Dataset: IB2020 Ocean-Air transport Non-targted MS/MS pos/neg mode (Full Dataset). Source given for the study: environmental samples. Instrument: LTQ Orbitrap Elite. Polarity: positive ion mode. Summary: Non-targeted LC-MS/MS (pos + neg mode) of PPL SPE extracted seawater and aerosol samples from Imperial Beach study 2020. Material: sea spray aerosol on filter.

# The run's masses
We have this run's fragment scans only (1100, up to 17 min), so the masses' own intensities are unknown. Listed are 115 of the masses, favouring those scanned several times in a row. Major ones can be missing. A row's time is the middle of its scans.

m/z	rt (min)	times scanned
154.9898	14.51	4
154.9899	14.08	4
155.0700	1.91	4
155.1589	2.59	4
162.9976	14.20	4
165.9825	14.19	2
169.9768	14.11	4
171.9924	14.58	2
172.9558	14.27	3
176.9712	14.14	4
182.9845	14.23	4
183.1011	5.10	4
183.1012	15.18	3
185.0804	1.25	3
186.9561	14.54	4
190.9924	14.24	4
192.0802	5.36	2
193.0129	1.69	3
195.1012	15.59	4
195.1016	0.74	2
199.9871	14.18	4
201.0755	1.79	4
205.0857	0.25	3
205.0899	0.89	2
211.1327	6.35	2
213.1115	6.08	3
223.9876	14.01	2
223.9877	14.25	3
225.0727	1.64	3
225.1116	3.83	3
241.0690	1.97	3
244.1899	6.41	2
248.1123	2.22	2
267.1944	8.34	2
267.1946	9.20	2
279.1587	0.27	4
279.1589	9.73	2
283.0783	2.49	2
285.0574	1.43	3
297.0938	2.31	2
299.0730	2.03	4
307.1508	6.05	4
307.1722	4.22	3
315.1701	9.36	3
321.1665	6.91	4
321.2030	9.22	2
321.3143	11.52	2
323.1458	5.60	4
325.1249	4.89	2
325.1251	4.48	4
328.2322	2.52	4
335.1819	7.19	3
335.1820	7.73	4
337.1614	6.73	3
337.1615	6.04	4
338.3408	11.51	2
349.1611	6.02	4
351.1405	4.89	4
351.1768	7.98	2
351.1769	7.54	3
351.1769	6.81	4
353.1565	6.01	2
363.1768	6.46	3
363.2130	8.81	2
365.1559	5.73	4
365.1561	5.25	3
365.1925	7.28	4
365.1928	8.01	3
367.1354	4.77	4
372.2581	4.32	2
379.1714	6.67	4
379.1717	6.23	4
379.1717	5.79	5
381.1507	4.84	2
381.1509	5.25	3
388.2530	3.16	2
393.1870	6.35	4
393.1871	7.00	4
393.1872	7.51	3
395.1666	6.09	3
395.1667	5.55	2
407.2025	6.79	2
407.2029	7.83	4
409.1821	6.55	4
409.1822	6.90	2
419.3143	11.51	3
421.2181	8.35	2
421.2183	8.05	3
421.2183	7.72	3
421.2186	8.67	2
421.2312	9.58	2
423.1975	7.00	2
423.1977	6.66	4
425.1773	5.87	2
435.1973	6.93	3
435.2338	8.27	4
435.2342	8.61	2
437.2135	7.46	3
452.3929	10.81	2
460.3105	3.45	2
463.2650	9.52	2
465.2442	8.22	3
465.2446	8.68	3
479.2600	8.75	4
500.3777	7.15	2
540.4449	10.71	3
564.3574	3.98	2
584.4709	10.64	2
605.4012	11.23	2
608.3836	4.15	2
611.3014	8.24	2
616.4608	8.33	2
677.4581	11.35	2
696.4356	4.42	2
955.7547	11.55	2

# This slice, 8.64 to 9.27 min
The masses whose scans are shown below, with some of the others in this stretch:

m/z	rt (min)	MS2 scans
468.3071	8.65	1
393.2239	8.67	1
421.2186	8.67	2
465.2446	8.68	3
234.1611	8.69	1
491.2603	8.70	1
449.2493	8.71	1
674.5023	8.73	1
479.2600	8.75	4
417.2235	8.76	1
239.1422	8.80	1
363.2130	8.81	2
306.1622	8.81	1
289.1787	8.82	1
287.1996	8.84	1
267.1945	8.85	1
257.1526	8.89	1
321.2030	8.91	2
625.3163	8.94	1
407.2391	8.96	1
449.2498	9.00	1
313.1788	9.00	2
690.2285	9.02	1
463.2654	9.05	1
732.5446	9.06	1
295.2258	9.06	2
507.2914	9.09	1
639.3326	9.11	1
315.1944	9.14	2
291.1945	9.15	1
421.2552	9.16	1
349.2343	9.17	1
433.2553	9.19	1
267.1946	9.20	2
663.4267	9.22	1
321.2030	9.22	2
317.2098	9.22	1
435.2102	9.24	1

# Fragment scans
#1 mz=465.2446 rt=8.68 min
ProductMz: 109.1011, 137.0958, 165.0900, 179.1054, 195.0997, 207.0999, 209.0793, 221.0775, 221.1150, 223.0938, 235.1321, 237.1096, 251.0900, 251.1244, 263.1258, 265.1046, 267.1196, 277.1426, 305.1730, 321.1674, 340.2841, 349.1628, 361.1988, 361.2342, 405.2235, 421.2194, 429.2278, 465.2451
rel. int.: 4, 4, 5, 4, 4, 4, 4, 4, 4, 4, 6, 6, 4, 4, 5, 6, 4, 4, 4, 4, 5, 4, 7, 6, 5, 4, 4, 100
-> Best ion formula, uncertain: C23H38NaO8+.
Assigned peaks: 109.1011 = C8H13+; 137.0958 = C9H13O+; 165.0900 = C10H13O2+; 179.1054 = C11H15O2+; 207.0999 = C12H15O3+; 209.0793 = C11H13O4+; 221.0775 = C10H14NaO4+; 223.0938 = C10H16NaO4+; 235.1321 = C14H19O3+; 237.1096 = C11H18NaO4+; 251.0900 = C13H15O5+; 251.1244 = C12H20NaO4+; 263.1258 = C15H19O4+; 265.1046 = C12H18NaO5+; 267.1196 = C12H20NaO5+ (loss of C11H18O3); 277.1426 = C16H21O4+; 305.1730 = C18H25O4+; 405.2235 = C21H34NaO6+ (loss of C2H4O2); 465.2451 = precursor

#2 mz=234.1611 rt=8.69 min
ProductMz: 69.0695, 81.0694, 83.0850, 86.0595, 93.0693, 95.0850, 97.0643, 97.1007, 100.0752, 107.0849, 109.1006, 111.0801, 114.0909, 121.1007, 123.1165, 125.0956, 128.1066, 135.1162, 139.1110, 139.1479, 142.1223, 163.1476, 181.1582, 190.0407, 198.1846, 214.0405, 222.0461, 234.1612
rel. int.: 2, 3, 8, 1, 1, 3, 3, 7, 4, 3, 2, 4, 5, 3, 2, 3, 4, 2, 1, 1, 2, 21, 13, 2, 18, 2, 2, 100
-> Best ion formula, uncertain: C12H25ClNO+.
Assigned peaks: 69.0695 = C5H9+ (loss of C7H16ClNO); 81.0694 = C6H9+; 83.0850 = C6H11+ (loss of C6H14ClNO); 86.0595 = C4H8NO+ (loss of C8H17Cl); 93.0693 = C7H9+; 95.0850 = C7H11+; 97.0643 = C6H9O+; 97.1007 = C7H13+ (loss of C5H12ClNO); 100.0752 = C5H10NO+ (loss of C7H15Cl); 107.0849 = C8H11+; 109.1006 = C8H13+; 111.0801 = C7H11O+; 114.0909 = C6H12NO+ (loss of C6H13Cl); 121.1007 = C9H13+; 123.1165 = C9H15+; 125.0956 = C8H13O+; 128.1066 = C7H14NO+ (loss of C5H11Cl); 139.1479 = C10H19+ (loss of C2H6ClNO); 142.1223 = C8H16NO+ (loss of C4H9Cl); 198.1846 = C12H24NO+ (loss of HCl); 234.1612 = precursor

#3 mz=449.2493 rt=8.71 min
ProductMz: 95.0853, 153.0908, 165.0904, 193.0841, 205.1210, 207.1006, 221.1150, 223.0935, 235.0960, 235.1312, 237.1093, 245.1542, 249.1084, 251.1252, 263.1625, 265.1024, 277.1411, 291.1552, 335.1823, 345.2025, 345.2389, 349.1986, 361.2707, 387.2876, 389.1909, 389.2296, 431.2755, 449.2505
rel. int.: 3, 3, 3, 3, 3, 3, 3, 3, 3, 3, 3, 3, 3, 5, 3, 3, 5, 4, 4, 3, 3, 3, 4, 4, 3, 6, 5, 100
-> Best ion formula, uncertain: C23H38NaO7+.
Assigned peaks: 95.0853 = C7H11+; 153.0908 = C9H13O2+; 165.0904 = C10H13O2+; 193.0841 = C11H13O3+; 205.1210 = C13H17O2+; 207.1006 = C12H15O3+; 223.0935 = C10H16NaO4+; 235.0960 = C13H15O4+; 235.1312 = C14H19O3+; 237.1093 = C11H18NaO4+; 249.1084 = C12H18NaO4+; 251.1252 = C12H20NaO4+ (loss of C11H18O3); 263.1625 = C16H23O3+ (loss of C7H15NaO4); 265.1024 = C12H18NaO5+ (loss of C11H20O2); 291.1552 = C15H24NaO4+ (loss of C8H14O3); 345.2025 = C19H30NaO4+ (loss of C4H8O3); 345.2389 = C20H34NaO3+ (loss of C3H4O4); 389.1909 = C20H30NaO6+ (loss of C3H8O); 449.2505 = precursor

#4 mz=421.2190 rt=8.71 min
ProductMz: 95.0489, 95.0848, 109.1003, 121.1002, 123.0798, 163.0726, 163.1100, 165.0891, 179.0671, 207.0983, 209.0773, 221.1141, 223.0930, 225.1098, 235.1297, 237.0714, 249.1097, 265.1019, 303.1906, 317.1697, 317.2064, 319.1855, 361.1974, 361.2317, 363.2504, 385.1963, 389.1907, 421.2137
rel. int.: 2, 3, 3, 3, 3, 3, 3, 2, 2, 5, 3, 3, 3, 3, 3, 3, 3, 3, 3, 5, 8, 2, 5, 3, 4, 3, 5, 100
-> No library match. Candidate ion formulas, none certain: C21H34NaO7+, score 0.13. Precursor loses 2 H2O to 385.1963, C2H4O2 to 361.1974. Fragments with one fitting formula: 123.0798 C8H11O+, 121.1002 C9H13+, 109.1003 C8H13+, 95.0848 C7H11+, 95.0489 C6H7O+.

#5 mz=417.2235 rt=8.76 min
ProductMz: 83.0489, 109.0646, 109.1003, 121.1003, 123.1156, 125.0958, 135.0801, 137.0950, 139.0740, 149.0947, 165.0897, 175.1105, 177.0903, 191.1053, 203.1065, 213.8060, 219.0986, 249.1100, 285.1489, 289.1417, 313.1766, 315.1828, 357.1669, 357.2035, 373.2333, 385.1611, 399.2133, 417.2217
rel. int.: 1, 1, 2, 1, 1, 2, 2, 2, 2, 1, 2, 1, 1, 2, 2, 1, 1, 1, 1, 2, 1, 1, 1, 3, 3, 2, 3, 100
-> Best ion formula, uncertain: C22H34NaO6+.
Assigned peaks: 83.0489 = C5H7O+; 109.0646 = C7H9O+; 109.1003 = C8H13+; 121.1003 = C9H13+; 123.1156 = C9H15+; 125.0958 = C8H13O+; 135.0801 = C9H11O+; 137.0950 = C9H13O+; 139.0740 = C8H11O2+; 149.0947 = C10H13O+; 165.0897 = C10H13O2+; 175.1105 = C12H15O+; 177.0903 = C11H13O2+; 191.1053 = C12H15O2+; 203.1065 = C13H15O2+; 219.0986 = C11H16NaO3+ (loss of C11H18O3); 249.1100 = C14H17O4+ (loss of C8H17NaO2); 289.1417 = C17H21O4+; 313.1766 = C18H26NaO3+ (loss of C4H8O3); 357.1669 = C19H26NaO5+ (loss of C3H8O); 373.2333 = C21H34NaO4+ (loss of CO2); 399.2133 = C22H32NaO5+ (loss of H2O); 417.2217 = precursor

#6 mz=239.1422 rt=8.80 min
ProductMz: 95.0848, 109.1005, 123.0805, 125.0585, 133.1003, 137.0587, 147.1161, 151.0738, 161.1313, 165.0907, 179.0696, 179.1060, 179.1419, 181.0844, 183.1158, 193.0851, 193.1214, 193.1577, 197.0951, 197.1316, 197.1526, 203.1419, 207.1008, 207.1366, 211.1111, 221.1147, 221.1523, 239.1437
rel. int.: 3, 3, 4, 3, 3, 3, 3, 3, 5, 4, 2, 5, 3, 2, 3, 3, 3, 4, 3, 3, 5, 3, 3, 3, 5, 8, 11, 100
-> Best ion formula, uncertain: C17H19O+. A better scan would help confirm this.

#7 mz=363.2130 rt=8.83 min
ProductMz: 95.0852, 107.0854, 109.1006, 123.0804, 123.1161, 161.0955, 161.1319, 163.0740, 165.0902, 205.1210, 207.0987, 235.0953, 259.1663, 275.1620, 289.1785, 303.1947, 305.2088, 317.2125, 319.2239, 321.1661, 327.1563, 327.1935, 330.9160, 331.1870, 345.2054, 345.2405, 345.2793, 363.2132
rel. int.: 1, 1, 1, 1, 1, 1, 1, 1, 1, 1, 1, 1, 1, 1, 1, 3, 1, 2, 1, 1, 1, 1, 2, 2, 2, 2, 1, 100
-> Best ion formula, uncertain: C19H32NaO5+.
Chance of each structure for C19H32O5 [M+Na]+: 3alpha-hydroxy-3,5-dihydromonacolin L acid, CC1CCC2C(=CC(O)C(C)C2CCC(O)CC(O)CC(=O)O)C1, p=0.15; not listed, p=0.85
Assigned peaks: 95.0852 = C7H11+; 107.0854 = C8H11+; 109.1006 = C8H13+; 123.0804 = C8H11O+; 123.1161 = C9H15+; 161.0955 = C11H13O+; 161.1319 = C12H17+; 163.0740 = C10H11O2+; 165.0902 = C10H13O2+ (loss of C9H19NaO3); 205.1210 = C13H17O2+; 207.0987 = C10H16NaO3+ (loss of C9H16O2); 259.1663 = C15H24NaO2+ (loss of C4H8O3); 275.1620 = C17H23O3+; 289.1785 = C18H25O3+; 303.1947 = C19H27O3+; 319.2239 = C18H32NaO3+ (loss of CO2); 321.1661 = C16H26NaO5+ (loss of C3H6); 331.1870 = C18H28NaO4+ (loss of CH4O); 363.2132 = precursor

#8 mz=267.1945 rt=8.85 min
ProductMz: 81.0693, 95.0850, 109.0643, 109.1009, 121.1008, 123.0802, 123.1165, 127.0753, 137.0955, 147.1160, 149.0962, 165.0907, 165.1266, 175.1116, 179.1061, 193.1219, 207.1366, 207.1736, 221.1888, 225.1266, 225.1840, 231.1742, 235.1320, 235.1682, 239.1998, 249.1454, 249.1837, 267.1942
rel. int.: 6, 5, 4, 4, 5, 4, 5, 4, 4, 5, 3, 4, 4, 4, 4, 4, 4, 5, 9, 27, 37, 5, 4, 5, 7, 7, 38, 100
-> Ion formula C16H27O3+; adduct and structure open.
Assigned peaks: 81.0693 = C6H9+ (loss of C10H18O3); 95.0850 = C7H11+ (loss of C9H16O3); 109.0643 = C7H9O+ (loss of C9H18O2); 109.1009 = C8H13+ (loss of C8H14O3); 121.1008 = C9H13+ (loss of C7H14O3); 123.0802 = C8H11O+ (loss of C8H16O2); 123.1165 = C9H15+ (loss of C7H12O3); 127.0753 = C7H11O2+ (loss of C9H16O); 137.0955 = C9H13O+ (loss of C7H14O2); 147.1160 = C11H15+ (loss of C5H12O3); 149.0962 = C10H13O+ (loss of C6H14O2); 165.0907 = C10H13O2+ (loss of C6H14O); 165.1266 = C11H17O+ (loss of C5H10O2); 179.1061 = C11H15O2+ (loss of C5H12O); 193.1219 = C12H17O2+ (loss of C4H10O); 207.1366 = C13H19O2+ (loss of C3H8O); 207.1736 = C14H23O+ (loss of C2H4O2); 221.1888 = C15H25O+ (loss of CH2O2); 225.1840 = C14H25O2+ (loss of C2H2O); 231.1742 = C16H23O+ (loss of 2 H2O); 235.1682 = C15H23O2+ (loss of CH4O); 239.1998 = C15H27O2+ (loss of CO); 249.1837 = C16H25O2+ (loss of H2O); 267.1942 = precursor

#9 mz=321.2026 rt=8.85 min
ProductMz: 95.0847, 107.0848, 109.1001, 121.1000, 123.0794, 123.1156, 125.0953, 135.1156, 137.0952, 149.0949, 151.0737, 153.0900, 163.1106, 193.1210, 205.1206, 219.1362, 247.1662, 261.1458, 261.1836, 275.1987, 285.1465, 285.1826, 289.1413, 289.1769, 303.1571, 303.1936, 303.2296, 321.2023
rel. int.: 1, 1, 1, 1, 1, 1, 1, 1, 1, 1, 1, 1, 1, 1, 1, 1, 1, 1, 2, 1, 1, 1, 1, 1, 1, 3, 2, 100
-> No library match. No confident formula. Precursor loses CH4O to 289.1769. Fragments with one fitting formula: 135.1156 C10H15+, 123.1156 C9H15+, 121.1000 C9H13+, 109.1001 C8H13+, 107.0848 C8H11+, 95.0847 C7H11+.

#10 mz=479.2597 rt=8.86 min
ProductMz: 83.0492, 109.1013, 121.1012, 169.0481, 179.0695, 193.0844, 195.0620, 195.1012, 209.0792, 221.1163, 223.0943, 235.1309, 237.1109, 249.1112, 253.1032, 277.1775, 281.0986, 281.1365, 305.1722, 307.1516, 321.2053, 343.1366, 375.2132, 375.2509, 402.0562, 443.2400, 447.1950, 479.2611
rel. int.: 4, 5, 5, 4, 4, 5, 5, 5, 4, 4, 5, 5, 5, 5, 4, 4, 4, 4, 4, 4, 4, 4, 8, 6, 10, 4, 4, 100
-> Best ion formula, uncertain: C24H40NaO8+.
Assigned peaks: 83.0492 = C5H7O+; 109.1013 = C8H13+; 121.1012 = C9H13+; 169.0481 = C8H9O4+; 179.0695 = C10H11O3+; 193.0844 = C11H13O3+; 195.0620 = C8H12NaO4+; 195.1012 = C11H15O3+; 209.0792 = C11H13O4+; 221.1163 = C13H17O3+; 235.1309 = C14H19O3+; 237.1109 = C13H17O4+; 249.1112 = C14H17O4+; 253.1032 = C11H18NaO5+; 281.0986 = C12H18NaO6+ (loss of C12H22O2); 281.1365 = C15H21O5+ (loss of C9H19NaO3); 321.2053 = C19H29O4+ (loss of C5H11NaO4); 375.2509 = C23H35O4+; 479.2611 = precursor

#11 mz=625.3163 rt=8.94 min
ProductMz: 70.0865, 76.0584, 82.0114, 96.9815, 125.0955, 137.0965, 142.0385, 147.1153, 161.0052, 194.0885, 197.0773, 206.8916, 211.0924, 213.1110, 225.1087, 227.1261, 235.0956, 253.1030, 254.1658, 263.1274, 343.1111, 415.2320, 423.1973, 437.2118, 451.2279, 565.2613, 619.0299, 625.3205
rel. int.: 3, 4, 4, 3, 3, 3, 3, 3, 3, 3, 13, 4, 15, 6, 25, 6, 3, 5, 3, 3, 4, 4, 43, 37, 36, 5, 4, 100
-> Best ion formula, uncertain: C30H50NaO12+.
Assigned peaks: 125.0955 = C8H13O+; 137.0965 = C9H13O+; 147.1153 = C11H15+; 161.0052 = C3H6NaO6+; 197.0773 = C8H14NaO4+; 211.0924 = C9H16NaO4+; 213.1110 = C11H17O4+; 225.1087 = C10H18NaO4+; 227.1261 = C12H19O4+; 235.0956 = C13H15O4+; 253.1030 = C11H18NaO5+; 263.1274 = C15H19O4+; 415.2320 = C21H35O8+; 423.1973 = C20H32NaO8+; 437.2118 = C21H34NaO8+ (loss of C9H16O4); 451.2279 = C22H36NaO8+ (loss of C8H14O4); 565.2613 = C27H42NaO11+ (loss of C3H8O); 625.3205 = precursor

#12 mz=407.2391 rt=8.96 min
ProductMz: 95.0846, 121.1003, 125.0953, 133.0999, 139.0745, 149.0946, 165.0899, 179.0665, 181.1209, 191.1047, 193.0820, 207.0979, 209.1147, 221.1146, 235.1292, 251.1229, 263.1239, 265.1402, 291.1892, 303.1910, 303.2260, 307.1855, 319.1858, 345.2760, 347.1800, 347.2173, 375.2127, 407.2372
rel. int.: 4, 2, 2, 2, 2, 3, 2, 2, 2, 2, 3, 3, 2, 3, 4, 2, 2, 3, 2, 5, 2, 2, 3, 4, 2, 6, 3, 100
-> Best ion formula, uncertain: C21H36NaO6+.
Assigned peaks: 95.0846 = C7H11+; 121.1003 = C9H13+; 125.0953 = C8H13O+; 133.0999 = C10H13+; 139.0745 = C8H11O2+; 149.0946 = C10H13O+; 165.0899 = C10H13O2+; 179.0665 = C8H12NaO3+; 181.1209 = C11H17O2+; 193.0820 = C9H14NaO3+; 207.0979 = C10H16NaO3+; 209.1147 = C10H18NaO3+ (loss of C11H18O3); 221.1146 = C11H18NaO3+ (loss of C10H18O3); 235.1292 = C12H20NaO3+ (loss of C9H16O3); 263.1239 = C13H20NaO4+ (loss of C8H16O2); 265.1402 = C13H22NaO4+ (loss of C8H14O2); 303.1910 = C17H28NaO3+ (loss of C4H8O3); 307.1855 = C16H28NaO4+ (loss of C5H8O2); 319.1858 = C17H28NaO4+ (loss of C4H8O2); 347.1800 = C18H28NaO5+ (loss of C3H8O); 347.2173 = C19H32NaO4+ (loss of C2H4O2); 375.2127 = C20H32NaO5+ (loss of CH4O); 407.2372 = precursor

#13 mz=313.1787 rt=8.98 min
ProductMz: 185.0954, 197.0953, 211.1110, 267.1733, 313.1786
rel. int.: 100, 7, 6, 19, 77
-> Ion formula C20H25O3+; adduct and structure open.
Assigned peaks: 185.0954 = C13H13O+ (loss of C7H12O2); 197.0953 = C14H13O+ (loss of C6H12O2); 211.1110 = C15H15O+ (loss of C5H10O2); 267.1733 = C19H23O+ (loss of CH2O2); 313.1786 = precursor

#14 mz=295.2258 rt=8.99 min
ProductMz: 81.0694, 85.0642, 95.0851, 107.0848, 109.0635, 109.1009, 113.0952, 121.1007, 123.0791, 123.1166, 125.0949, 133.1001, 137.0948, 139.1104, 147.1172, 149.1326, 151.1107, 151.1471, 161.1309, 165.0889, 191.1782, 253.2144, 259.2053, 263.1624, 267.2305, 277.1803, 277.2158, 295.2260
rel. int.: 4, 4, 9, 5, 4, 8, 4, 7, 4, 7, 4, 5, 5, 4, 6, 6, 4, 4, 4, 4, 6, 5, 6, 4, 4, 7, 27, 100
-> Ion formula C18H31O3+; adduct and structure open. A better scan would help confirm this.
Assigned peaks: 81.0694 = C6H9+; 85.0642 = C5H9O+; 95.0851 = C7H11+; 107.0848 = C8H11+ (loss of C10H20O3); 109.0635 = C7H9O+ (loss of C11H22O2); 109.1009 = C8H13+ (loss of C10H18O3); 113.0952 = C7H13O+ (loss of C11H18O2); 121.1007 = C9H13+ (loss of C9H18O3); 123.0791 = C8H11O+ (loss of C10H20O2); 123.1166 = C9H15+ (loss of C9H16O3); 125.0949 = C8H13O+ (loss of C10H18O2); 133.1001 = C10H13+ (loss of C8H18O3); 137.0948 = C9H13O+ (loss of C9H18O2); 139.1104 = C9H15O+ (loss of C9H16O2); 147.1172 = C11H15+ (loss of C7H16O3); 149.1326 = C11H17+ (loss of C7H14O3); 151.1107 = C10H15O+ (loss of C8H16O2); 151.1471 = C11H19+ (loss of C7H12O3); 161.1309 = C12H17+ (loss of C6H14O3); 191.1782 = C14H23+ (loss of C4H8O3); 253.2144 = C16H29O2+ (loss of C2H2O); 259.2053 = C18H27O+ (loss of 2 H2O); 267.2305 = C17H31O2+ (loss of CO); 277.2158 = C18H29O2+ (loss of H2O); 295.2260 = precursor

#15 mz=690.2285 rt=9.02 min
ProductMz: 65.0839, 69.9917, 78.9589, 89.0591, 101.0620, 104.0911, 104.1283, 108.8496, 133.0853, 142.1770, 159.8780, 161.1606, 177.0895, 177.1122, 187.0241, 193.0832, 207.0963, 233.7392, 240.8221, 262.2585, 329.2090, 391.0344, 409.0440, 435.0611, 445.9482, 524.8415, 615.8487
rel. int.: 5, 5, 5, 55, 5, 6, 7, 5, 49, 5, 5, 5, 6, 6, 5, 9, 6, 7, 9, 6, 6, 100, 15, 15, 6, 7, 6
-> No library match. No confident formula. Fragments with one fitting formula: 133.0853 C6H13O3+, 89.0591 C4H9O2+. Possible markers: 133.0853 (polyethylene glycol unit), 89.0591 (polyethylene glycol unit).

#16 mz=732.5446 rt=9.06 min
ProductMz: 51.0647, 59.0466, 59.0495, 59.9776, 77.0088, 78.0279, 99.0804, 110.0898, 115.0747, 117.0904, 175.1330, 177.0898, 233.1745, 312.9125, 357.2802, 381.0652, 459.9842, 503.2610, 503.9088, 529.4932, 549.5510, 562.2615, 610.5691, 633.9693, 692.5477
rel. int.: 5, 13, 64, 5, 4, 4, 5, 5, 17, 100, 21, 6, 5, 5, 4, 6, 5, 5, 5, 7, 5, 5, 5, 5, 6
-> [M+NH4]+ of C36H74O13, probably PPG (12), CC(O)COC(C)COC(C)COC(C)COC(C)COC(C)COC(C)COC(C)COC(C)COC(C)COC(C)COC(C)CO.
Chance of each structure for C36H74O13 [M+NH4]+: PPG (12), CC(O)COC(C)COC(C)COC(C)COC(C)COC(C)COC(C)COC(C)COC(C)COC(C)COC(C)COC(C)CO, p=0.85; not listed, p=0.15
Assigned peaks: 59.0495 = C3H7O+; 99.0804 = C6H11O+; 115.0747 = C6H11O2+; 117.0904 = C6H13O2+; 175.1330 = C9H19O3+; 177.0898 = C11H13O2+; 233.1745 = C12H25O4+

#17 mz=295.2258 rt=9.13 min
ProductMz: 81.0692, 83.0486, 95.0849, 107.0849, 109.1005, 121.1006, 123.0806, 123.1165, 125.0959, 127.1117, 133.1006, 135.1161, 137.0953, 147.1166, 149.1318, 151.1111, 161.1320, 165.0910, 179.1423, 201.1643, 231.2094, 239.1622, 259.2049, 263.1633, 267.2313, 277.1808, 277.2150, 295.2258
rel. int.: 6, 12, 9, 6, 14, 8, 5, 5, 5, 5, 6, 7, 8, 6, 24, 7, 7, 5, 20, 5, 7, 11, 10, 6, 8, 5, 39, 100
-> Likely formula C18H30O3 ([M+H]+, ion C18H31O3+).
Assigned peaks: 81.0692 = C6H9+; 83.0486 = C5H7O+; 95.0849 = C7H11+; 107.0849 = C8H11+ (loss of C10H20O3); 109.1005 = C8H13+ (loss of C10H18O3); 121.1006 = C9H13+ (loss of C9H18O3); 123.0806 = C8H11O+ (loss of C10H20O2); 123.1165 = C9H15+ (loss of C9H16O3); 125.0959 = C8H13O+ (loss of C10H18O2); 127.1117 = C8H15O+ (loss of C10H16O2); 133.1006 = C10H13+ (loss of C8H18O3); 135.1161 = C10H15+ (loss of C8H16O3); 137.0953 = C9H13O+ (loss of C9H18O2); 147.1166 = C11H15+ (loss of C7H16O3); 149.1318 = C11H17+ (loss of C7H14O3); 151.1111 = C10H15O+ (loss of C8H16O2); 161.1320 = C12H17+ (loss of C6H14O3); 165.0910 = C10H13O2+ (loss of C8H18O); 179.1423 = C12H19O+ (loss of C6H12O2); 231.2094 = C17H27+ (loss of CH2O2 + H2O); 239.1622 = C14H23O3+ (loss of C4H8); 259.2049 = C18H27O+ (loss of 2 H2O); 267.2313 = C17H31O2+ (loss of CO); 277.2150 = C18H29O2+ (loss of H2O); 295.2258 = precursor

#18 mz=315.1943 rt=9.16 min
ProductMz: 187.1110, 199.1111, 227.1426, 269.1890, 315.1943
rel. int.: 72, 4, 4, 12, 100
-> [M+H]+, C20H26O3, CC(C)c1ccc2c(c1)C(=O)CC1C(C)(C(=O)O)CCCC21C, 1,4a-dimethyl-9-oxo-7-propan-2-yl-3,4,10,10a-tetrahydro-2H-phenanthrene-1-carboxylic acid [level 2]. Compound class: Lipids and lipid-like molecules / Prenol lipids.
Assigned peaks: 187.1110 = C13H15O+ (loss of C7H12O2); 199.1111 = C14H15O+ (loss of C6H12O2); 227.1426 = C16H19O+ (loss of C4H8O2); 269.1890 = C19H25O+ (loss of CH2O2); 315.1943 = precursor

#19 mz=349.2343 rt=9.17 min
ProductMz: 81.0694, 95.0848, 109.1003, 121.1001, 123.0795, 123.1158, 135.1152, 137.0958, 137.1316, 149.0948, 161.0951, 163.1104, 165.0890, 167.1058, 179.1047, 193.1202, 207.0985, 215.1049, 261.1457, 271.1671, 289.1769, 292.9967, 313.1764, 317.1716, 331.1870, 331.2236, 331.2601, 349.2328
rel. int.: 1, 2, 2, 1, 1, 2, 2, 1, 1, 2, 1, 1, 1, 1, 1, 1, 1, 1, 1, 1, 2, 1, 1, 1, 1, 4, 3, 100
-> Best ion formula, uncertain: C19H34NaO4+.
Assigned peaks: 81.0694 = C6H9+; 95.0848 = C7H11+; 109.1003 = C8H13+; 121.1001 = C9H13+; 123.0795 = C8H11O+; 123.1158 = C9H15+; 137.0958 = C9H13O+; 137.1316 = C10H17+; 149.0948 = C10H13O+; 161.0951 = C11H13O+; 163.1104 = C11H15O+; 167.1058 = C10H15O2+ (loss of C9H19NaO2); 207.0985 = C10H16NaO3+ (loss of C9H18O); 261.1457 = C14H22NaO3+ (loss of C5H12O); 289.1769 = C16H26NaO3+ (loss of C3H8O); 331.2236 = C19H32NaO3+ (loss of H2O); 349.2328 = precursor

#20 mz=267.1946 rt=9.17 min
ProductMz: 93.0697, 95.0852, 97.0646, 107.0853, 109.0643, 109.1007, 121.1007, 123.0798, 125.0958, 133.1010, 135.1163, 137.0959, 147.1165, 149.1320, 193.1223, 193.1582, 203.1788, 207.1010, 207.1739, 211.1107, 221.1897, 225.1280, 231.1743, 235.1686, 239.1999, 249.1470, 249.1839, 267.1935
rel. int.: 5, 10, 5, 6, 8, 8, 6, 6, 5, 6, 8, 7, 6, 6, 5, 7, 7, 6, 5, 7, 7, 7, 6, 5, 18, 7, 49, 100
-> Ion formula C16H27O3+; adduct and structure open.
Assigned peaks: 93.0697 = C7H9+ (loss of C9H18O3); 95.0852 = C7H11+ (loss of C9H16O3); 97.0646 = C6H9O+ (loss of C10H18O2); 107.0853 = C8H11+ (loss of C8H16O3); 109.0643 = C7H9O+ (loss of C9H18O2); 109.1007 = C8H13+ (loss of C8H14O3); 121.1007 = C9H13+ (loss of C7H14O3); 123.0798 = C8H11O+ (loss of C8H16O2); 125.0958 = C8H13O+ (loss of C8H14O2); 133.1010 = C10H13+ (loss of C6H14O3); 135.1163 = C10H15+ (loss of C6H12O3); 137.0959 = C9H13O+ (loss of C7H14O2); 147.1165 = C11H15+ (loss of C5H12O3); 149.1320 = C11H17+ (loss of C5H10O3); 193.1223 = C12H17O2+ (loss of C4H10O); 193.1582 = C13H21O+ (loss of C3H6O2); 203.1788 = C15H23+ (loss of CH2O2 + H2O); 207.1739 = C14H23O+ (loss of C2H4O2); 221.1897 = C15H25O+ (loss of CH2O2); 231.1743 = C16H23O+ (loss of 2 H2O); 235.1686 = C15H23O2+ (loss of CH4O); 239.1999 = C15H27O2+ (loss of CO); 249.1839 = C16H25O2+ (loss of H2O); 267.1935 = precursor

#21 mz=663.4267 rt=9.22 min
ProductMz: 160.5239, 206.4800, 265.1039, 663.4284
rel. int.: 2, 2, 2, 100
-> Best ion formula, uncertain: C32H64NaO12+. This ion alone may not settle the call.

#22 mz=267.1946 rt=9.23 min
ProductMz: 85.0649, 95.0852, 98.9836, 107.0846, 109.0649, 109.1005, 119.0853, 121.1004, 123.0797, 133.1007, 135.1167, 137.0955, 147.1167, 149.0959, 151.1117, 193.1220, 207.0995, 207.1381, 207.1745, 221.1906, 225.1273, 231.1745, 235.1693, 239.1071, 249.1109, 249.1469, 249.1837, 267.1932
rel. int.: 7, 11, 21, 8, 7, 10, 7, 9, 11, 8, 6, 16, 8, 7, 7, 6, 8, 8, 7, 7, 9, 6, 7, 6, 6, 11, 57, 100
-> Ion formula C16H27O3+; adduct and structure open.
Assigned peaks: 85.0649 = C5H9O+ (loss of C11H18O2); 95.0852 = C7H11+ (loss of C9H16O3); 107.0846 = C8H11+ (loss of C8H16O3); 109.0649 = C7H9O+ (loss of C9H18O2); 109.1005 = C8H13+ (loss of C8H14O3); 119.0853 = C9H11+ (loss of C7H16O3); 121.1004 = C9H13+ (loss of C7H14O3); 123.0797 = C8H11O+ (loss of C8H16O2); 133.1007 = C10H13+ (loss of C6H14O3); 135.1167 = C10H15+ (loss of C6H12O3); 137.0955 = C9H13O+ (loss of C7H14O2); 147.1167 = C11H15+ (loss of C5H12O3); 149.0959 = C10H13O+ (loss of C6H14O2); 151.1117 = C10H15O+ (loss of C6H12O2); 193.1220 = C12H17O2+ (loss of C4H10O); 207.1381 = C13H19O2+ (loss of C3H8O); 207.1745 = C14H23O+ (loss of C2H4O2); 231.1745 = C16H23O+ (loss of 2 H2O); 235.1693 = C15H23O2+ (loss of CH4O); 249.1837 = C16H25O2+ (loss of H2O); 267.1932 = precursor

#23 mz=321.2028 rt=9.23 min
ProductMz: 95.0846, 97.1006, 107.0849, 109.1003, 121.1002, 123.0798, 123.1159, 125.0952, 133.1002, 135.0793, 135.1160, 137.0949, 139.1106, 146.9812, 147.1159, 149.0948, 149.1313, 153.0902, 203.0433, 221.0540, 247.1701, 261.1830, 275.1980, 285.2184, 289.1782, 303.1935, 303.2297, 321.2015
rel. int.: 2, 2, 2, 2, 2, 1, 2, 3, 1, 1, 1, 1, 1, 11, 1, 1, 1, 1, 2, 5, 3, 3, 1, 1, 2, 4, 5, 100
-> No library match. No confident formula. Precursor loses CH2O2 to 275.1980. Fragments with one fitting formula: 149.1313 C11H17+, 135.1160 C10H15+, 123.1159 C9H15+, 123.0798 C8H11O+, 121.1002 C9H13+, 109.1003 C8H13+, 107.0849 C8H11+, 97.1006 C7H13+, 95.0846 C7H11+.

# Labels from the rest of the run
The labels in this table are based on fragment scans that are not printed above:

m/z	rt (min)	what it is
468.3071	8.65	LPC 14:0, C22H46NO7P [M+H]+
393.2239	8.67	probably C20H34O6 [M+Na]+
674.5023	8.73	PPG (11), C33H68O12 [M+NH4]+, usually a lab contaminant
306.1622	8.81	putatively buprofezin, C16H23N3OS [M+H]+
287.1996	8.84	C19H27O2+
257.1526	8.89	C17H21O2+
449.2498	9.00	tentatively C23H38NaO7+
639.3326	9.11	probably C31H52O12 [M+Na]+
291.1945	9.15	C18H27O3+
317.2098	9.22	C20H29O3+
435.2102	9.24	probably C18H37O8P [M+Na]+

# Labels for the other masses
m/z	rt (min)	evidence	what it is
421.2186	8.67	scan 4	unlabelled
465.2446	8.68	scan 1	tentatively C23H38NaO8+
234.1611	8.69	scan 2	tentatively C12H25ClNO+
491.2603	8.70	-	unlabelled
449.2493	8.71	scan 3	tentatively C23H38NaO7+
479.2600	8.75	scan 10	tentatively C24H40NaO8+
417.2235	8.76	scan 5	tentatively C22H34NaO6+
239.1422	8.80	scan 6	tentatively C17H19O+
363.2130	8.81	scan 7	tentatively C19H32NaO5+
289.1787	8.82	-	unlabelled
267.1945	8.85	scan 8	C16H27O3+
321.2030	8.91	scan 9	unlabelled
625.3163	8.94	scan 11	tentatively C30H50NaO12+
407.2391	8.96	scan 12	tentatively C21H36NaO6+
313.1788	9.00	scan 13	C20H25O3+
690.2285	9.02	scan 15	unlabelled
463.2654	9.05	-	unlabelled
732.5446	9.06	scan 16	likely PPG (12), C36H74O13 [M+NH4]+, usually a lab contaminant
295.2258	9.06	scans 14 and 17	probably C18H30O3 [M+H]+
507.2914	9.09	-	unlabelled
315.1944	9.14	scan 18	putatively 1,4a-dimethyl-9-oxo-7-propan-2-yl-3,4,10,10a-tetrahydro-2H-phenanthrene-1-carboxylic acid, C20H26O3 [M+H]+
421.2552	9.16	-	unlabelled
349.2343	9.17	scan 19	tentatively C19H34NaO4+
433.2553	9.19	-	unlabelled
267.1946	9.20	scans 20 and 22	C16H27O3+
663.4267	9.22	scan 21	tentatively C32H64NaO12+
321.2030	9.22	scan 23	unlabelled